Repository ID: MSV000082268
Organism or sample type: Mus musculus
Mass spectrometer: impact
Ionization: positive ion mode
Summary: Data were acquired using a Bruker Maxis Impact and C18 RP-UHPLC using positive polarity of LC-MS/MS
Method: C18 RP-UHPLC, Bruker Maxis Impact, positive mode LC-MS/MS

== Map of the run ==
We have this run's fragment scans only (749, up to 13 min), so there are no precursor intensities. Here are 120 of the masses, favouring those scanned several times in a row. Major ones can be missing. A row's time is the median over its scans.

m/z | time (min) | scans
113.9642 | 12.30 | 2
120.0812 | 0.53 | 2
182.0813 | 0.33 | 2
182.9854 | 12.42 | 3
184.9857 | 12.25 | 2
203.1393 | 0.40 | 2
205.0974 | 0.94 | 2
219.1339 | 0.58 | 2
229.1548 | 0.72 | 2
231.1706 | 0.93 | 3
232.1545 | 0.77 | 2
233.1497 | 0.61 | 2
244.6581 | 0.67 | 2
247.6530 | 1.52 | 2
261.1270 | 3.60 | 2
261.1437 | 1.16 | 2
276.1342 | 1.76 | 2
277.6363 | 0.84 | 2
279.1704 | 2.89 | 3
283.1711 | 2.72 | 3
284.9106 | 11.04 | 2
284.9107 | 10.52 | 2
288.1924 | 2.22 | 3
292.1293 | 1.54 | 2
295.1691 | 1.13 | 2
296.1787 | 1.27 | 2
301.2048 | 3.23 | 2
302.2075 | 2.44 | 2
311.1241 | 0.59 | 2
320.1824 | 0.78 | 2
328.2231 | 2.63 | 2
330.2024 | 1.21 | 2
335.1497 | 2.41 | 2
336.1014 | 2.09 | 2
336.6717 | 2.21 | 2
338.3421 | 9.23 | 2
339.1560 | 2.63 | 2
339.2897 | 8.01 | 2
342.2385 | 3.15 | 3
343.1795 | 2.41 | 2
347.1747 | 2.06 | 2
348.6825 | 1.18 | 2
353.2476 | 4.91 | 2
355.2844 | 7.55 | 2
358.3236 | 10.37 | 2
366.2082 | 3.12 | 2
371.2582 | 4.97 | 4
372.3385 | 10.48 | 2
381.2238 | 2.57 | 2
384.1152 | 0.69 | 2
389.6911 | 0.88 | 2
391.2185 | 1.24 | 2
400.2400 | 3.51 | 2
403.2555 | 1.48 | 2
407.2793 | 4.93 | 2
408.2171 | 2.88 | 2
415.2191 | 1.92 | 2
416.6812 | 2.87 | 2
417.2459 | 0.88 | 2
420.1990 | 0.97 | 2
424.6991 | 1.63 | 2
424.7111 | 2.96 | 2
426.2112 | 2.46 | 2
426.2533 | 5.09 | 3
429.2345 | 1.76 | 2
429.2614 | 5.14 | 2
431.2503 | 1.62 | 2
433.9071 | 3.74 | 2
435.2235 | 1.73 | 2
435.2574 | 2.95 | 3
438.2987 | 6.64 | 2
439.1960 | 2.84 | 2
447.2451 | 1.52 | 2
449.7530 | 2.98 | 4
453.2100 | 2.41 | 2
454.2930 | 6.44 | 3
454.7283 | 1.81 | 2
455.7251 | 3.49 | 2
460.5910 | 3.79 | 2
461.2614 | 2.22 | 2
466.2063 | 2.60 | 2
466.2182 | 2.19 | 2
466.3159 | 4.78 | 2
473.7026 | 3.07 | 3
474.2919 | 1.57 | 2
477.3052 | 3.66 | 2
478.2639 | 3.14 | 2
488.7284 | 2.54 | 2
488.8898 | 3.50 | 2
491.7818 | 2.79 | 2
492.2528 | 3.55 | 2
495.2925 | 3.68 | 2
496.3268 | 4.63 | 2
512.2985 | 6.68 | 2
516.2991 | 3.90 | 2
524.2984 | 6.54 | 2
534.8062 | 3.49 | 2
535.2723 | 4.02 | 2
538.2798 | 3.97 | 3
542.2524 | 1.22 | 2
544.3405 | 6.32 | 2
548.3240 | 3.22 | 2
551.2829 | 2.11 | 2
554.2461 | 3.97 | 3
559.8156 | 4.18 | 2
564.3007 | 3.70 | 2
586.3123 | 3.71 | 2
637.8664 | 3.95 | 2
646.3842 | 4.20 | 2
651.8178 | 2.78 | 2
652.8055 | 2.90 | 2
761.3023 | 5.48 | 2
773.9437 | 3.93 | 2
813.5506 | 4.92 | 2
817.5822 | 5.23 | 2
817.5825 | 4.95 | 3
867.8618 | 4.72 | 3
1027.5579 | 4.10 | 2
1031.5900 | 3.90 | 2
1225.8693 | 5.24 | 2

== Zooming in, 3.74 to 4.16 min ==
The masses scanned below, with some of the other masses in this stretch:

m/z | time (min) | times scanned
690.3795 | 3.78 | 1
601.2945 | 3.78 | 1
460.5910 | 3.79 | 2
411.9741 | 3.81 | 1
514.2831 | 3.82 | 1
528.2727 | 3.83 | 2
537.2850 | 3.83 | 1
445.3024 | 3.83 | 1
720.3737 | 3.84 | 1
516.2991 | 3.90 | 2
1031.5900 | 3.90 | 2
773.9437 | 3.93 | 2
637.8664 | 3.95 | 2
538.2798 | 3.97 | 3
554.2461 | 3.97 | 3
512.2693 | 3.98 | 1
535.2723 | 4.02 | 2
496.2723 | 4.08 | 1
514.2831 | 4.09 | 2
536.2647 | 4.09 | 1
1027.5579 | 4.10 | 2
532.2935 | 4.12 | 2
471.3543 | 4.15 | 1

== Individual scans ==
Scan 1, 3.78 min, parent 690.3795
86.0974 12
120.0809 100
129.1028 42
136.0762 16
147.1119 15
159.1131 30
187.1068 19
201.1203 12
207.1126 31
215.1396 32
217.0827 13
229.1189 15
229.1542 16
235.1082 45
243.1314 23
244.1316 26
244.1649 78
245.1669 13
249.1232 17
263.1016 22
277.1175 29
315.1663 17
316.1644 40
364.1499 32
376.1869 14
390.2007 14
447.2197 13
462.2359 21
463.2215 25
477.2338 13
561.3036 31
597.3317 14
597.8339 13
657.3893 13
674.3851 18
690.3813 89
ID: Fragments with one fitting formula: 159.1131 C7H15N2O2+. Formula: undetermined. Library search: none.

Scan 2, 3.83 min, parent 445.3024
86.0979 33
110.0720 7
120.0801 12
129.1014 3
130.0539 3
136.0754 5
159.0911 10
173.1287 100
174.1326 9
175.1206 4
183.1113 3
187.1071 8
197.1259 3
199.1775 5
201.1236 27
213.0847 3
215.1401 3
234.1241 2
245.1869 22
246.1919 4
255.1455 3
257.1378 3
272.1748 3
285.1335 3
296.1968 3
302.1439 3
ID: Likely formula C21H40N4O6 ([M+H]+, ion C21H41N4O6+).
Annotated peaks: 110.0720 C5H8N3+; 159.0911 C10H11N2+; 173.1287 C8H17N2O2+; 187.1071 C8H15N2O3+; 201.1236 C9H17N2O3+; 245.1869 C12H25N2O3+

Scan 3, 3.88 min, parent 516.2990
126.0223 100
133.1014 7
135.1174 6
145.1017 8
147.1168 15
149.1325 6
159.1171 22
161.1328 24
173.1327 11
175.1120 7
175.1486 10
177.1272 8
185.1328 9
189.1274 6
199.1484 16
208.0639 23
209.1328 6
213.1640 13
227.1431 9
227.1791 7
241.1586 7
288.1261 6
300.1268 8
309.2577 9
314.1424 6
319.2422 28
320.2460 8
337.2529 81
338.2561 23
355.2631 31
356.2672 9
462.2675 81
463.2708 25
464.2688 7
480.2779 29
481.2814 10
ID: Likely formula C26H45NO7S ([M+H]+, ion C26H46NO7S+). Class: Steroids and steroid derivatives.
Annotated peaks: 126.0223 C2H8NO3S+; 133.1014 C10H13+; 135.1174 C10H15+; 145.1017 C11H13+; 149.1325 C11H17+; 159.1171 C12H15+; 161.1328 C12H17+; 173.1327 C13H17+; 175.1120 C12H15O+; 175.1486 C13H19+; 177.1272 C12H17O+; 185.1328 C14H17+; 189.1274 C13H17O+; 199.1484 C15H19+; 208.0639 C7H14NO4S+; 209.1328 C16H17+; 213.1640 C16H21+; 227.1431 C16H19O+; 227.1791 C17H23+; 241.1586 C17H21O+; 288.1261 C13H22NO4S+; 300.1268 C14H22NO4S+; 309.2577 C23H33+; 314.1424 C15H24NO4S+; 319.2422 C24H31+; 337.2529 C24H33O+; 355.2631 C24H35O2+; 462.2675 C26H40NO4S+ (3 H2O lost); 464.2688 C22H42NO7S+ (C4H4 lost); 480.2779 C26H42NO5S+ (2 H2O lost)

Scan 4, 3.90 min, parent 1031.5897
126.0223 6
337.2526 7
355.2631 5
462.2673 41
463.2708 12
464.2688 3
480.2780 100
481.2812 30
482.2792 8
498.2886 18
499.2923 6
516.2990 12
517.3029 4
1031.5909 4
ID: Composition C52H91N2O14S2+; not identified further. Class: Steroids and steroid derivatives.
Annotated peaks: 126.0223 C2H8NO3S+; 355.2631 C24H35O2+; 462.2673 C26H40NO4S+; 480.2780 C26H42NO5S+; 482.2792 C22H44NO8S+; 498.2886 C26H44NO6S+; 1031.5909 precursor

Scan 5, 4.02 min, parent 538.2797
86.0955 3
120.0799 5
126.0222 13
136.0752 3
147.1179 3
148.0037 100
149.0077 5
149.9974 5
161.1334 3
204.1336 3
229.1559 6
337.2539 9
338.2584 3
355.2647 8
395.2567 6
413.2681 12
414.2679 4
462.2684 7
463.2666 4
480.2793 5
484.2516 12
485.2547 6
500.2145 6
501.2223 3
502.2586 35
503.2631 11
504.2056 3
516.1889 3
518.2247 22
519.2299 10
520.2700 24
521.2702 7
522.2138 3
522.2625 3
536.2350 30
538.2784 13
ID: Appears at about the same time as scan 3, and together they fit one molecule, C26H45NO7S, as [M+H]+ there and [M+Na]+ here. So this ion is probably C26H45NNaO7S+.
Annotated peaks: 126.0222 C2H8NO3S+; 229.1559 C14H22NaO+; 413.2681 C24H38NaO4+ (C2H7NO3S lost); 462.2684 C26H40NO4S+; 480.2793 C26H42NO5S+; 485.2547 C23H42NaO7S+ (C3H3N lost); 520.2700 C26H43NNaO6S+ (H2O lost); 538.2784 precursor

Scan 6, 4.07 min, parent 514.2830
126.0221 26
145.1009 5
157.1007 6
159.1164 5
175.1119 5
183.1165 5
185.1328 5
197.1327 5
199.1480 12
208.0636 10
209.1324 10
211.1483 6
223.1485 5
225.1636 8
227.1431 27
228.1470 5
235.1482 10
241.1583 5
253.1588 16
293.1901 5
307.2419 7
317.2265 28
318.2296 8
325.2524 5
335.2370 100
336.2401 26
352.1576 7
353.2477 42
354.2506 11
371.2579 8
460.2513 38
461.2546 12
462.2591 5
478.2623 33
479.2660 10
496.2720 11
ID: Composition C26H44NO7S+; not identified further. Class: Steroids and steroid derivatives.
Annotated peaks: 126.0221 C2H8NO3S+; 145.1009 C11H13+; 157.1007 C12H13+; 159.1164 C12H15+; 175.1119 C12H15O+; 183.1165 C14H15+; 185.1328 C14H17+; 197.1327 C15H17+; 199.1480 C15H19+; 208.0636 C7H14NO4S+; 209.1324 C16H17+; 211.1483 C16H19+; 223.1485 C17H19+; 225.1636 C17H21+; 227.1431 C16H19O+; 235.1482 C18H19+; 241.1583 C17H21O+; 253.1588 C18H21O+; 307.2419 C23H31+; 317.2265 C24H29+; 325.2524 C23H33O+; 335.2370 C24H31O+; 352.1576 C18H26NO4S+ (C8H18O3 lost); 353.2477 C24H33O2+; 371.2579 C24H35O3+; 460.2513 C26H38NO4S+ (3 H2O lost); 478.2623 C26H40NO5S+ (2 H2O lost); 496.2720 C26H42NO6S+ (H2O lost)

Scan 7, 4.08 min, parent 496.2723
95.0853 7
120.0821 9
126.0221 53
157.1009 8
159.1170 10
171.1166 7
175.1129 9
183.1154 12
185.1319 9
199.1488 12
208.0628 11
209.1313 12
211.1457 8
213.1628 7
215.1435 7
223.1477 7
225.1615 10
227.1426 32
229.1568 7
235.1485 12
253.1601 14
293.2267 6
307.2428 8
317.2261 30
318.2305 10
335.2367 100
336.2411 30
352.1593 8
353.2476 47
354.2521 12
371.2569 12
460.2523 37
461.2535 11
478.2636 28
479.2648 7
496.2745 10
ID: Composition C26H42NO6S+; not identified further. Class: Steroids and steroid derivatives.
Annotated peaks: 95.0853 C7H11+; 126.0221 C2H8NO3S+; 157.1009 C12H13+; 159.1170 C12H15+; 171.1166 C13H15+; 175.1129 C12H15O+; 185.1319 C14H17+; 199.1488 C15H19+; 215.1435 C15H19O+; 223.1477 C17H19+; 227.1426 C16H19O+; 235.1485 C18H19+; 293.2267 C22H29+; 307.2428 C23H31+; 317.2261 C24H29+; 335.2367 C24H31O+; 352.1593 C18H26NO4S+ (C8H16O2 lost); 353.2476 C24H33O2+; 371.2569 C24H35O3+ (C2H7NO3S lost); 460.2523 C26H38NO4S+ (2 H2O lost); 478.2636 C26H40NO5S+ (H2O lost); 496.2745 precursor

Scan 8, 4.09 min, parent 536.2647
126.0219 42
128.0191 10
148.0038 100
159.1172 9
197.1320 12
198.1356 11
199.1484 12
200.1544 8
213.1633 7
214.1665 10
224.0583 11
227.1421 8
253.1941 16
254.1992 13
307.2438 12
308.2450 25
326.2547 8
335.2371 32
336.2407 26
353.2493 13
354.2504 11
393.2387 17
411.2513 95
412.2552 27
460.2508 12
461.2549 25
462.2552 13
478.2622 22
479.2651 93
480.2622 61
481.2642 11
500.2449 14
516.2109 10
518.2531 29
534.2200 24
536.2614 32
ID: Likely formula C26H43NO7S ([M+Na]+, ion C26H43NNaO7S+). Class: Steroids and steroid derivatives.
Annotated peaks: 126.0219 C2H8NO3S+; 128.0191 CH6NO6+; 159.1172 C12H15+; 197.1320 C15H17+; 199.1484 C15H19+; 213.1633 C16H21+; 224.0583 C7H14NO5S+; 307.2438 C18H36NaS+; 354.2504 C16H36NO7+ (C10H7NaS lost); 411.2513 C24H36NaO4+ (C2H7NO3S lost); 518.2531 C26H41NNaO6S+ (H2O lost); 536.2614 precursor

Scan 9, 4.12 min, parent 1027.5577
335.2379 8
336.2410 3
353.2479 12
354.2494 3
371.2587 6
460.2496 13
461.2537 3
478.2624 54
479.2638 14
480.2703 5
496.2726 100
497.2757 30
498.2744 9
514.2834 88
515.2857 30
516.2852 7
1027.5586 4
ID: Comes out with scan 8, and the two masses fit one molecule, C26H43NO7S, as [M+Na]+ there and [2M+H]+ here. That would make the ion C52H87N2O14S2+.
Annotated peaks: 371.2587 C24H35O3+; 460.2496 C29H34NO4+; 478.2624 C26H40NO5S+; 480.2703 C36H34N+; 1027.5586 precursor

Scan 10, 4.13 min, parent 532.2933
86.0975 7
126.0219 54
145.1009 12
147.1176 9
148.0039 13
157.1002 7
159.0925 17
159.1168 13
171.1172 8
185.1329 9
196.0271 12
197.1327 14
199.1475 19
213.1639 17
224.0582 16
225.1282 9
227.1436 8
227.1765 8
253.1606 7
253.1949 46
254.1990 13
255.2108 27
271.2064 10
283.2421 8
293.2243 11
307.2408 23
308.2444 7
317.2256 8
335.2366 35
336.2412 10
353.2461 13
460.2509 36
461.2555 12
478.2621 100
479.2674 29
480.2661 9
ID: Level 3: related to the [M+H]+ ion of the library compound, CC(CCC(O)C(C)C(=O)NCCS(=O)(=O)O)C1CCC2C3C(O)CC4CC(O)CCC4(C)C3CC(O)C12C, with -C3H6 (-42.0470 Da). That gives C26H45NO8S ([M+H]+). The formula is firmer than the structure.
Annotated peaks: 126.0219 C2H8NO3S+; 145.1009 C11H13+; 159.1168 C12H15+; 171.1172 C13H15+; 185.1329 C14H17+; 197.1327 C15H17+; 199.1475 C15H19+; 213.1639 C16H21+; 225.1282 C16H17O+; 253.1949 C19H25+; 255.2108 C19H27+; 335.2366 C24H31O+; 460.2509 C26H38NO4S+; 478.2621 C26H40NO5S+ (3 H2O lost)

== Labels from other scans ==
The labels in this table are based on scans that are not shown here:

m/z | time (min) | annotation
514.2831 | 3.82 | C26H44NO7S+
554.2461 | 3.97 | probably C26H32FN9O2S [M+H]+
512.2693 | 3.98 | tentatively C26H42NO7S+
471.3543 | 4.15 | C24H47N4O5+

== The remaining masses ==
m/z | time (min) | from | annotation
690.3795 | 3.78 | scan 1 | unknown
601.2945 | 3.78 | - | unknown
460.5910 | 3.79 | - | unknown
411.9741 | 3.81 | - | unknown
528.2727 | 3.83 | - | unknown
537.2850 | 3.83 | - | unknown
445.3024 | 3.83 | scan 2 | probably C21H40N4O6 [M+H]+
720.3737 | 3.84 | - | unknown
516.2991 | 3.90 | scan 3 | probably C26H45NO7S [M+H]+
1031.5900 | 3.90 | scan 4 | C52H91N2O14S2+
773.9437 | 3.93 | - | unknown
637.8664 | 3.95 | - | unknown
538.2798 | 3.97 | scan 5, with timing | probably [M+Na]+ of the molecule that gives 516.2991 (C26H45NO7S)
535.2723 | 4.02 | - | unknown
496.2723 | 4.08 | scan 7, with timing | probably [M+H-2H2O]+ of the molecule that gives 532.2935 (C26H45NO8S)
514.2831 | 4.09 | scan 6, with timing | probably [M+H-H2O]+ of the molecule that gives 532.2935 (C26H45NO8S)
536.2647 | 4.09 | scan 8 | probably C26H43NO7S [M+Na]+
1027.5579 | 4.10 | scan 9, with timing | probably [2M+H]+ of the molecule that gives 536.2647 (C26H43NO7S)
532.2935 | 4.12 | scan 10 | probably C26H45NO8S [M+H]+

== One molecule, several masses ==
- At 3.90 min, 2 masses probably come from one molecule, C26H45NO7S: 516.2991 [M+H]+ and 538.2798 [M+Na]+.
- At 4.09 min, 2 masses probably come from one molecule, C26H43NO7S: 536.2647 [M+Na]+ and 1027.5579 [2M+H]+.
- At 4.12 min, 3 masses probably come from one molecule, C26H45NO8S: 532.2935 [M+H]+, 514.2831 [M+H-H2O]+ and 496.2723 [M+H-2H2O]+.